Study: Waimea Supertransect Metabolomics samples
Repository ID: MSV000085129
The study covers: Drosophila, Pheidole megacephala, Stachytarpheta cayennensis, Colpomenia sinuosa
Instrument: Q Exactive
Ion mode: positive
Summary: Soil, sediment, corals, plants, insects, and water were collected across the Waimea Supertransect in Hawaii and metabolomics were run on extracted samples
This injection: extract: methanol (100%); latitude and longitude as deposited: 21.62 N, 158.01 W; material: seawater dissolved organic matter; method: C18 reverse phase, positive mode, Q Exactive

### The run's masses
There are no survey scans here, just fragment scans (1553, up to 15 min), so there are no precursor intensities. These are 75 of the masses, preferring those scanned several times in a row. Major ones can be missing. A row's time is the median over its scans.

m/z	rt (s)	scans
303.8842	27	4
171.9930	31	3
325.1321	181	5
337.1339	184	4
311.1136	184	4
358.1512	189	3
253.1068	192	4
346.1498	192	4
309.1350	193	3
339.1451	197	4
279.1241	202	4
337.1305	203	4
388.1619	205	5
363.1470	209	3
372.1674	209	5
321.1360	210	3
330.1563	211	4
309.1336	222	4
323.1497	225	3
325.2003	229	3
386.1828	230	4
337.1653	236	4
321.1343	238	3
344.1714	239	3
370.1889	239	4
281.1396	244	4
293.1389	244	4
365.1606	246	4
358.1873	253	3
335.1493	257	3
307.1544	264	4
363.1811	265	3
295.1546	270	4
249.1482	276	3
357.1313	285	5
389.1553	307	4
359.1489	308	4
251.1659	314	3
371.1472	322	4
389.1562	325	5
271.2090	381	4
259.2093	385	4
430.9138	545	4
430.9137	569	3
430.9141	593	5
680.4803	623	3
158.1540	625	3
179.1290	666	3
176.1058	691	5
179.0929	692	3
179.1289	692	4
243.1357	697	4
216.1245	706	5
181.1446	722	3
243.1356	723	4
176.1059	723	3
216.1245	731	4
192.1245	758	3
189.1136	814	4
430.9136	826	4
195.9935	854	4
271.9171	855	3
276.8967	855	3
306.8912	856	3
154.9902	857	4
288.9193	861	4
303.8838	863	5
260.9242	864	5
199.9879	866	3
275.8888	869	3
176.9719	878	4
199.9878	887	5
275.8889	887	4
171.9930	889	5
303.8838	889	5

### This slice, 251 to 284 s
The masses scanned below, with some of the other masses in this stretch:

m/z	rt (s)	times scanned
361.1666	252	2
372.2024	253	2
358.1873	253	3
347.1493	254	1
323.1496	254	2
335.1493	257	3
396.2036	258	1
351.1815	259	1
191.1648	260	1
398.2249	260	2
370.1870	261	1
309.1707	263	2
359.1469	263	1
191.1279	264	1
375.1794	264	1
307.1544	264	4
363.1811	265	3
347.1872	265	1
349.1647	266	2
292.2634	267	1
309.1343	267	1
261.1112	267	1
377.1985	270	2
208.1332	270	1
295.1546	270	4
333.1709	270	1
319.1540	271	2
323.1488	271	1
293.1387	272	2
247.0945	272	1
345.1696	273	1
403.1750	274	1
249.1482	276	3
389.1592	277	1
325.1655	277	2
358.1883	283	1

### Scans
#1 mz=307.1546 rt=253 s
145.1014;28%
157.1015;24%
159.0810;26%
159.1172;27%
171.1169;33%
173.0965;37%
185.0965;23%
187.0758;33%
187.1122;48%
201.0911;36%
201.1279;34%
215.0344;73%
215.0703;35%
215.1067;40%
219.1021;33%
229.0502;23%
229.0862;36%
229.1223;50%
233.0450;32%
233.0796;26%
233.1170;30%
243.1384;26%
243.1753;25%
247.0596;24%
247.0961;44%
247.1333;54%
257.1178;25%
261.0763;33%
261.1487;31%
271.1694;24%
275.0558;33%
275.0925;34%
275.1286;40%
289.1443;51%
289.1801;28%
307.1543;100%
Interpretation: The ion is C17H23O5+. Estimated probability 0.99.
Peaks: 307.1543 precursor; 289.1443 C17H21O4+; 275.1286 C16H19O4+; 261.1487 C16H21O3+; 257.1178 C16H17O3+; 247.1333 C15H19O3+; 243.1384 C16H19O2+; 229.1223 C15H17O2+; 229.0862 C14H13O3+; 219.1021 C13H15O3+; 215.1067 C14H15O2+; 201.1279 C14H17O+; 201.0911 C13H13O2+; 187.1122 C13H15O+; 187.0758 C12H11O2+; 185.0965 C13H13O+; 173.0965 C12H13O+; 171.1169 C13H15+; 159.1172 C12H15+; 159.0810 C11H11O+; 157.1015 C12H13+; 145.1014 C11H13+

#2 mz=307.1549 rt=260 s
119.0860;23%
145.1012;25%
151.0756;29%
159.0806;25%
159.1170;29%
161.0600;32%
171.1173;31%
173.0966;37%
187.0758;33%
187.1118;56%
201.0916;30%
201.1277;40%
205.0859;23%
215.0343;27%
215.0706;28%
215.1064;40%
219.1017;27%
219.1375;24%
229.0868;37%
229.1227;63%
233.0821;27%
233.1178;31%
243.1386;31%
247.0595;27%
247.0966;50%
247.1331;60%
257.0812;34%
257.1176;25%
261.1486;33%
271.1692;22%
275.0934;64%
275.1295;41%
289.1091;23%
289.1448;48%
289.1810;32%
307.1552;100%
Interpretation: The ion is C17H23O5+. Estimated probability 1.00.
Peaks: 307.1552 precursor; 289.1448 C17H21O4+; 275.1295 C16H19O4+; 261.1486 C16H21O3+; 257.1176 C16H17O3+; 247.1331 C15H19O3+; 247.0966 C14H15O4+; 243.1386 C16H19O2+; 233.1178 C14H17O3+; 233.0821 C13H13O4+; 229.1227 C15H17O2+; 229.0868 C14H13O3+; 219.1017 C13H15O3+; 215.1064 C14H15O2+; 205.0859 C12H13O3+; 201.1277 C14H17O+; 201.0916 C13H13O2+; 187.1118 C13H15O+; 187.0758 C12H11O2+; 173.0966 C12H13O+; 171.1173 C13H15+; 161.0600 C10H9O2+; 159.1170 C12H15+; 159.0806 C11H11O+; 151.0756 C9H11O2+; 145.1012 C11H13+; 119.0860 C9H11+

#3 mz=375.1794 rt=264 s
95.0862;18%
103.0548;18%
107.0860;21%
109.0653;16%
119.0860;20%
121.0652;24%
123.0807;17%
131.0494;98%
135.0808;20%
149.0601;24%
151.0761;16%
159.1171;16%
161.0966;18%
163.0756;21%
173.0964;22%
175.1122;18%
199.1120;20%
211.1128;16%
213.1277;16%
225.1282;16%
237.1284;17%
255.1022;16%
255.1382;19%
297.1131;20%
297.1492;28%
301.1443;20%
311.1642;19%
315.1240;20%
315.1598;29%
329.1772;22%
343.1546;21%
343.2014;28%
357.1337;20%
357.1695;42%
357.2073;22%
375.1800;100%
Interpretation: Best ion formula, uncertain: C21H27O6+. Estimated probability 0.82.
Candidates for C21H26O6 [M+H]+, with the chance of each: COC1=CC(C)C2CC3OC(=O)C4C(C)=C(OC)C(=O)C(C2(C)C1=O)C34C, p=0.04; 2-Desmethylquassin, COC1=C(C)C2CC(=O)OC3CC4C(C)C=C(O)C(=O)C4(C)C(C1=O)C32C, p=0.04; COC1=CC(C)C2CC3OC(=O)CC4C(C)=C(O)C(=O)C(C2(C)C1=O)C34C, p=0.03; not listed, p=0.89
Peaks: 375.1800 precursor; 357.1695 C21H25O5+; 343.1546 C20H23O5+; 329.1772 C20H25O4+; 315.1598 C19H23O4+; 315.1240 C18H19O5+; 311.1642 C20H23O3+; 301.1443 C18H21O4+; 297.1492 C19H21O3+; 297.1131 C18H17O4+; 255.1382 C17H19O2+; 255.1022 C16H15O3+; 237.1284 C17H17O+; 225.1282 C16H17O+; 213.1277 C15H17O+; 211.1128 C15H15O+; 199.1120 C14H15O+; 175.1122 C12H15O+; 173.0964 C12H13O+; 163.0756 C10H11O2+; 161.0966 C11H13O+; 159.1171 C12H15+; 151.0761 C9H11O2+; 149.0601 C9H9O2+; 135.0808 C9H11O+; 131.0494 C9H7O+; 123.0807 C8H11O+; 121.0652 C8H9O+; 119.0860 C9H11+; 109.0653 C7H9O+; 107.0860 C8H11+; 103.0548 C8H7+; 95.0862 C7H11+

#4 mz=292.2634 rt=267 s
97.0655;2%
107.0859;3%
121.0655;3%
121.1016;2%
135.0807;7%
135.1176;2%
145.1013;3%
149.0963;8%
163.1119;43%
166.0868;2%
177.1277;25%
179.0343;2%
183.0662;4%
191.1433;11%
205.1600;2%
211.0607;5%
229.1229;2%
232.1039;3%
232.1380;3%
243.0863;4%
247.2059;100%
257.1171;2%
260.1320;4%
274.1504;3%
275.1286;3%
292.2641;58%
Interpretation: The ion is C19H34NO+. Estimated probability 1.00. Likely class: Benzene and substituted derivatives.
Peaks: 292.2641 precursor; 247.2059 C17H27O+; 191.1433 C13H19O+; 177.1277 C12H17O+; 163.1119 C11H15O+; 149.0963 C10H13O+; 135.0807 C9H11O+

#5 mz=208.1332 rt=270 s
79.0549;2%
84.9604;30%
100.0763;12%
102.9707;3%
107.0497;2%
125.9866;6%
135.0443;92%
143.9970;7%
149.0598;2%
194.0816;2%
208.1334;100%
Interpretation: The ion is C12H18NO2+. Estimated probability 1.00. Likely class: Benzene and substituted derivatives.
Peaks: 208.1334 precursor; 135.0443 C8H7O2+; 100.0763 C5H10NO+

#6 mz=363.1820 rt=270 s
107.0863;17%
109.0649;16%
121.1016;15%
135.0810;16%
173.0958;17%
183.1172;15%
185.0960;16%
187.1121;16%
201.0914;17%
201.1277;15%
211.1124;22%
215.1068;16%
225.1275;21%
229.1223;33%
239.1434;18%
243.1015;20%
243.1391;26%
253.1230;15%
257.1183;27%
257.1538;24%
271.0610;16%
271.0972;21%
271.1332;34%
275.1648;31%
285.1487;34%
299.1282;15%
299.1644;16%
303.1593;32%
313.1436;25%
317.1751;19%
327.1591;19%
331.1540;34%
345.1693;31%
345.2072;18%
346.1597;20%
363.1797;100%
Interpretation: C20H27O6+; most likely C20H26O6 as [M+H]+. No structure assigned. A better scan would help confirm this. Estimated probability 0.76.
Peaks: 363.1797 precursor; 331.1540 C19H23O5+; 327.1591 C20H23O4+; 317.1751 C19H25O4+; 313.1436 C19H21O4+; 303.1593 C18H23O4+; 299.1644 C19H23O3+; 299.1282 C18H19O4+; 285.1487 C18H21O3+; 275.1648 C17H23O3+; 271.1332 C17H19O3+; 257.1538 C17H21O2+; 257.1183 C16H17O3+; 253.1230 C17H17O2+; 243.1391 C16H19O2+; 243.1015 C15H15O3+; 239.1434 C17H19O+; 229.1223 C15H17O2+; 225.1275 C16H17O+; 215.1068 C14H15O2+; 211.1124 C15H15O+; 201.1277 C14H17O+; 201.0914 C13H13O2+; 187.1121 C13H15O+; 185.0960 C13H13O+; 183.1172 C14H15+; 173.0958 C12H13O+; 135.0810 C9H11O+; 121.1016 C9H13+; 109.0649 C7H9O+; 107.0863 C8H11+

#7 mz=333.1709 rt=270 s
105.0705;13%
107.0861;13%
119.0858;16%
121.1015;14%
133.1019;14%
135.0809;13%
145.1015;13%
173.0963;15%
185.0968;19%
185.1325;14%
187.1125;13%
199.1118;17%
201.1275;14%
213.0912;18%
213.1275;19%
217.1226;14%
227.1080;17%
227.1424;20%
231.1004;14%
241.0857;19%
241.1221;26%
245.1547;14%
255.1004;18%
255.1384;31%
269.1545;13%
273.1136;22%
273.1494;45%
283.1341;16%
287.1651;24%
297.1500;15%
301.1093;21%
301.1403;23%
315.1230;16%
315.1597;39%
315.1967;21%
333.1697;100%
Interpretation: The ion is C19H25O5+. Estimated probability 1.00.
Peaks: 333.1697 precursor; 315.1597 C19H23O4+; 297.1500 C19H21O3+; 287.1651 C18H23O3+; 283.1341 C18H19O3+; 273.1494 C17H21O3+; 273.1136 C16H17O4+; 269.1545 C18H21O2+; 255.1384 C17H19O2+; 245.1547 C16H21O2+; 241.1221 C16H17O2+; 227.1080 C15H15O2+; 217.1226 C14H17O2+; 213.1275 C15H17O+; 213.0912 C14H13O2+; 201.1275 C14H17O+; 199.1118 C14H15O+; 187.1125 C13H15O+; 185.1325 C14H17+; 185.0968 C13H13O+; 173.0963 C12H13O+; 145.1015 C11H13+; 135.0809 C9H11O+; 133.1019 C10H13+; 121.1015 C9H13+; 119.0858 C9H11+; 107.0861 C8H11+; 105.0705 C8H9+

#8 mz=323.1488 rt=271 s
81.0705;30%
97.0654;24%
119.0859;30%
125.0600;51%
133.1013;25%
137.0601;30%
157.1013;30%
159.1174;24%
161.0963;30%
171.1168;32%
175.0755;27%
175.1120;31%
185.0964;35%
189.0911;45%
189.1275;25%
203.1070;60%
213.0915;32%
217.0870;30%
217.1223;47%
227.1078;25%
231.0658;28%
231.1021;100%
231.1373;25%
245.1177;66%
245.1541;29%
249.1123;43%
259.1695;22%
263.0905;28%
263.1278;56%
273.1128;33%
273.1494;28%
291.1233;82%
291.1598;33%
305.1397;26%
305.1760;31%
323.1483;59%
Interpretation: C17H23O6+; most likely C17H22O6 as [M+H]+. No structure assigned. Estimated probability 0.85.
Peaks: 323.1483 precursor; 305.1397 C17H21O5+; 291.1233 C16H19O5+; 273.1128 C16H17O4+; 263.1278 C15H19O4+; 249.1123 C14H17O4+; 245.1541 C16H21O2+; 245.1177 C15H17O3+; 231.1021 C14H15O3+; 227.1078 C15H15O2+; 217.1223 C14H17O2+; 217.0870 C13H13O3+; 213.0915 C14H13O2+; 203.1070 C13H15O2+; 189.1275 C13H17O+; 189.0911 C12H13O2+; 185.0964 C13H13O+; 175.1120 C12H15O+; 175.0755 C11H11O2+; 171.1168 C13H15+; 161.0963 C11H13O+; 159.1174 C12H15+; 157.1013 C12H13+; 137.0601 C8H9O2+; 133.1013 C10H13+; 125.0600 C7H9O2+; 119.0859 C9H11+; 97.0654 C6H9O+; 81.0705 C6H9+

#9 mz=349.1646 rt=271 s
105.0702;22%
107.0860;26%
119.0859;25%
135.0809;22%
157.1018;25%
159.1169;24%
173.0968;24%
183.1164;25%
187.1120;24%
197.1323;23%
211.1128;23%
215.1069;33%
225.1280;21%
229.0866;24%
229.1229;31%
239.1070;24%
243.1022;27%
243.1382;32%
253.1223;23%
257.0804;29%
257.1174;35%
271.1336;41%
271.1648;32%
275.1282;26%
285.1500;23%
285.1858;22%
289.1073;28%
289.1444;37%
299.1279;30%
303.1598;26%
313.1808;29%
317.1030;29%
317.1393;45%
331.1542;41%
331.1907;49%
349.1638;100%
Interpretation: The ion is C19H25O6+. Estimated probability 1.00.
Peaks: 349.1638 precursor; 331.1542 C19H23O5+; 317.1393 C18H21O5+; 303.1598 C18H23O4+; 299.1279 C18H19O4+; 289.1444 C17H21O4+; 289.1073 C16H17O5+; 285.1500 C18H21O3+; 275.1282 C16H19O4+; 271.1336 C17H19O3+; 257.1174 C16H17O3+; 253.1223 C17H17O2+; 243.1382 C16H19O2+; 243.1022 C15H15O3+; 239.1070 C16H15O2+; 229.1229 C15H17O2+; 229.0866 C14H13O3+; 225.1280 C16H17O+; 215.1069 C14H15O2+; 211.1128 C15H15O+; 197.1323 C15H17+; 187.1120 C13H15O+; 173.0968 C12H13O+; 159.1169 C12H15+; 157.1018 C12H13+; 135.0809 C9H11O+; 119.0859 C9H11+; 107.0860 C8H11+; 105.0702 C8H9+

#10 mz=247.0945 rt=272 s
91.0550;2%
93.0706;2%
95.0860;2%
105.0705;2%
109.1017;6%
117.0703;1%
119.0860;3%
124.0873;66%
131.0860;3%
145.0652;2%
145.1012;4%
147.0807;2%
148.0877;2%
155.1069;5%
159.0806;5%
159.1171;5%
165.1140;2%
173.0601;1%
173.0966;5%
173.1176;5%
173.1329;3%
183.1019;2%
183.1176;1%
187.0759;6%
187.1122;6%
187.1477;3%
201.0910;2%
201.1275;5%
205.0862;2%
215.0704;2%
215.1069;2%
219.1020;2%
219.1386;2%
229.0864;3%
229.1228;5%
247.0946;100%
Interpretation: C12H16NaO4+; most likely C12H16O4 as [M+Na]+. No structure assigned.

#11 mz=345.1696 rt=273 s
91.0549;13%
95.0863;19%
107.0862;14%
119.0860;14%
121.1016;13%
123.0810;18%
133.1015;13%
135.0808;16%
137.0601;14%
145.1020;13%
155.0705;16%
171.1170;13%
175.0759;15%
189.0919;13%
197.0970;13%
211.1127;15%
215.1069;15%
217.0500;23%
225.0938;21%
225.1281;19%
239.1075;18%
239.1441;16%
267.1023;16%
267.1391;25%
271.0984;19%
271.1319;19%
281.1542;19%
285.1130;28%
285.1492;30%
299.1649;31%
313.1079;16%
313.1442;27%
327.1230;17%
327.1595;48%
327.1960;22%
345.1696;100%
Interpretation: The ion is C20H25O5+. Estimated probability 0.99.
Peaks: 345.1696 precursor; 327.1595 C20H23O4+; 313.1442 C19H21O4+; 299.1649 C19H23O3+; 285.1492 C18H21O3+; 285.1130 C17H17O4+; 281.1542 C19H21O2+; 271.0984 C16H15O4+; 267.1391 C18H19O2+; 267.1023 C17H15O3+; 239.1441 C17H19O+; 239.1075 C16H15O2+; 225.1281 C16H17O+; 217.0500 C12H9O4+; 215.1069 C14H15O2+; 211.1127 C15H15O+; 197.0970 C14H13O+; 189.0919 C12H13O2+; 175.0759 C11H11O2+; 171.1170 C13H15+; 155.0705 C8H11O3+; 145.1020 C11H13+; 137.0601 C8H9O2+; 135.0808 C9H11O+; 133.1015 C10H13+; 123.0810 C8H11O+; 121.1016 C9H13+; 119.0860 C9H11+; 107.0862 C8H11+; 95.0863 C7H11+; 91.0549 C7H7+

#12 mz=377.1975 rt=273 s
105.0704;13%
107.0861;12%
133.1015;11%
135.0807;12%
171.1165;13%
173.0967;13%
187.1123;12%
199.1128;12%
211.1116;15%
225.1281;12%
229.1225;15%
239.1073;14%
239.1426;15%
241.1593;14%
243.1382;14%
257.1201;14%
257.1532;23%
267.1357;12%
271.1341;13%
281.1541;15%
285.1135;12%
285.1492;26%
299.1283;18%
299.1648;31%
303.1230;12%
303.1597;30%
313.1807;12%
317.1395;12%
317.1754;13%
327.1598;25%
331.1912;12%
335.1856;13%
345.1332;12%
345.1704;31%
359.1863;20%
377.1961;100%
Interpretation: C21H29O6+; most likely C21H28O6 as [M+H]+. No structure assigned. A better scan would help confirm this. Estimated probability 0.76.
Peaks: 377.1961 precursor; 359.1863 C21H27O5+; 345.1704 C20H25O5+; 335.1856 C19H27O5+; 331.1912 C20H27O4+; 327.1598 C20H23O4+; 317.1754 C19H25O4+; 317.1395 C18H21O5+; 313.1807 C20H25O3+; 303.1597 C18H23O4+; 303.1230 C17H19O5+; 299.1648 C19H23O3+; 299.1283 C18H19O4+; 285.1492 C18H21O3+; 281.1541 C19H21O2+; 271.1341 C17H19O3+; 243.1382 C16H19O2+; 241.1593 C17H21O+; 229.1225 C15H17O2+; 225.1281 C16H17O+; 211.1116 C15H15O+; 199.1128 C14H15O+; 187.1123 C13H15O+; 173.0967 C12H13O+; 171.1165 C13H15+; 135.0807 C9H11O+; 133.1015 C10H13+; 107.0861 C8H11+; 105.0704 C8H9+

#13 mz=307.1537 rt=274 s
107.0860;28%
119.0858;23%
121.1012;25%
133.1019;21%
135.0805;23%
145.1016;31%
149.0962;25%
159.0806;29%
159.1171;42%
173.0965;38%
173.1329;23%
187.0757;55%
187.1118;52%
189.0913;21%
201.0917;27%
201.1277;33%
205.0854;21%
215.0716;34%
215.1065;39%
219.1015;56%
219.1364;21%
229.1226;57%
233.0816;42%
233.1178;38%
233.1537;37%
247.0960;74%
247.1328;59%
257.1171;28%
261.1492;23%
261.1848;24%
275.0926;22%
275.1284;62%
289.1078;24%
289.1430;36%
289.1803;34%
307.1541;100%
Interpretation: The ion is C17H23O5+. Estimated probability 1.00.
Peaks: 307.1541 precursor; 275.1284 C16H19O4+; 261.1492 C16H21O3+; 257.1171 C16H17O3+; 247.1328 C15H19O3+; 233.1537 C15H21O2+; 233.1178 C14H17O3+; 233.0816 C13H13O4+; 229.1226 C15H17O2+; 219.1015 C13H15O3+; 215.1065 C14H15O2+; 201.1277 C14H17O+; 201.0917 C13H13O2+; 189.0913 C12H13O2+; 187.1118 C13H15O+; 187.0757 C12H11O2+; 173.1329 C13H17+; 173.0965 C12H13O+; 159.1171 C12H15+; 159.0806 C11H11O+; 149.0962 C10H13O+; 145.1016 C11H13+; 135.0805 C9H11O+; 133.1019 C10H13+; 121.1012 C9H13+; 119.0858 C9H11+; 107.0860 C8H11+

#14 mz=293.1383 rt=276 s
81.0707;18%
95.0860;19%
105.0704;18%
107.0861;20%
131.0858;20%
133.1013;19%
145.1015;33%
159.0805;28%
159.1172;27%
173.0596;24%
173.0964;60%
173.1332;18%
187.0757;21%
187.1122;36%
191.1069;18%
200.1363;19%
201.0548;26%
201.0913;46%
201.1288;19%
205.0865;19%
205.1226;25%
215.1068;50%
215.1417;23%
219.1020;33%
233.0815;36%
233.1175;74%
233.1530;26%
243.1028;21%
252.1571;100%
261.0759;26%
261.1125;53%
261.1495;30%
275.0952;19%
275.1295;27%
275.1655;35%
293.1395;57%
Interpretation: The ion is C16H21O5+. Estimated probability 1.00.
Peaks: 293.1395 precursor; 275.1295 C16H19O4+; 261.1125 C15H17O4+; 243.1028 C15H15O3+; 233.1175 C14H17O3+; 233.0815 C13H13O4+; 219.1020 C13H15O3+; 215.1068 C14H15O2+; 205.1226 C13H17O2+; 205.0865 C12H13O3+; 201.1288 C14H17O+; 201.0913 C13H13O2+; 191.1069 C12H15O2+; 187.1122 C13H15O+; 187.0757 C12H11O2+; 173.1332 C13H17+; 173.0964 C12H13O+; 173.0596 C11H9O2+; 159.1172 C12H15+; 159.0805 C11H11O+; 145.1015 C11H13+; 133.1013 C10H13+; 131.0858 C10H11+; 107.0861 C8H11+; 105.0704 C8H9+; 95.0860 C7H11+; 81.0707 C6H9+

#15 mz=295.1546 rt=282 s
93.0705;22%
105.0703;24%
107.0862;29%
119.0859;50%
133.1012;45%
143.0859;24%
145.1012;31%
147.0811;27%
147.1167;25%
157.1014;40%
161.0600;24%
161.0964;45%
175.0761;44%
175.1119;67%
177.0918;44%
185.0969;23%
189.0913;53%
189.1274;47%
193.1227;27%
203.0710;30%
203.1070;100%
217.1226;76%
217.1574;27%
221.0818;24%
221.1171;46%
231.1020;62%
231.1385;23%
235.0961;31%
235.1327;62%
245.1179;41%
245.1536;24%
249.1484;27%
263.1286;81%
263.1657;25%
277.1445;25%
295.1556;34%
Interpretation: The ion is C16H23O5+. Estimated probability 1.00.
Peaks: 295.1556 precursor; 277.1445 C16H21O4+; 263.1286 C15H19O4+; 249.1484 C15H21O3+; 245.1179 C15H17O3+; 235.1327 C14H19O3+; 231.1385 C15H19O2+; 231.1020 C14H15O3+; 221.1171 C13H17O3+; 221.0818 C12H13O4+; 217.1226 C14H17O2+; 203.1070 C13H15O2+; 193.1227 C12H17O2+; 189.1274 C13H17O+; 189.0913 C12H13O2+; 185.0969 C13H13O+; 177.0918 C11H13O2+; 175.1119 C12H15O+; 175.0761 C11H11O2+; 161.0964 C11H13O+; 161.0600 C10H9O2+; 157.1014 C12H13+; 147.1167 C11H15+; 147.0811 C10H11O+; 145.1012 C11H13+; 143.0859 C11H11+; 133.1012 C10H13+; 119.0859 C9H11+; 107.0862 C8H11+; 105.0703 C8H9+; 93.0705 C7H9+

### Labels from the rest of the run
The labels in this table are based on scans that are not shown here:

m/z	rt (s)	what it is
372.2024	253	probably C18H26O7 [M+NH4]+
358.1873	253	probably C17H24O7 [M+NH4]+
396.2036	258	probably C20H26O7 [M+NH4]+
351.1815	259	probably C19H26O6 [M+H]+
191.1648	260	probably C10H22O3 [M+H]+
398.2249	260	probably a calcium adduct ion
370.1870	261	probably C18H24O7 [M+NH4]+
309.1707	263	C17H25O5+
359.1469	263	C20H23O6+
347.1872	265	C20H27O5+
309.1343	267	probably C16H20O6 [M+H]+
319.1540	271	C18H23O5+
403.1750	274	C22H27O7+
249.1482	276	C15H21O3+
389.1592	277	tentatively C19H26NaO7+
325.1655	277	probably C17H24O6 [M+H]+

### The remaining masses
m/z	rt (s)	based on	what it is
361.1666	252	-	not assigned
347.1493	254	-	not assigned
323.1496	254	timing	probably [M+H-H2O]+ of the molecule that gives 358.1873 (C17H24O7)
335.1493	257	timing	probably [M+H-H2O]+ of the molecule that gives 370.1870 (C18H24O7)
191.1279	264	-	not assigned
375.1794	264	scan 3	tentatively C21H27O6+
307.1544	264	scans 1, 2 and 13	C17H23O5+
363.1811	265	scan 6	probably C20H26O6 [M+H]+
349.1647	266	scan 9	C19H25O6+
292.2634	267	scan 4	C19H34NO+
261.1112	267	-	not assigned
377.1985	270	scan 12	probably C21H28O6 [M+H]+
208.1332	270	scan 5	C12H18NO2+
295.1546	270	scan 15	C16H23O5+
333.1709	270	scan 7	C19H25O5+
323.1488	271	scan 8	probably C17H22O6 [M+H]+
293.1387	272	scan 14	C16H21O5+
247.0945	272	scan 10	probably C12H16O4 [M+Na]+
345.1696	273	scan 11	C20H25O5+
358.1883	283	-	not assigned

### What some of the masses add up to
- At 253 s, 2 masses probably come from one molecule, C17H24O7: 358.1873 [M+NH4]+ and 323.1496 [M+H-H2O]+.
- At 261 s, 2 masses probably come from one molecule, C18H24O7: 370.1870 [M+NH4]+ and 335.1493 [M+H-H2O]+.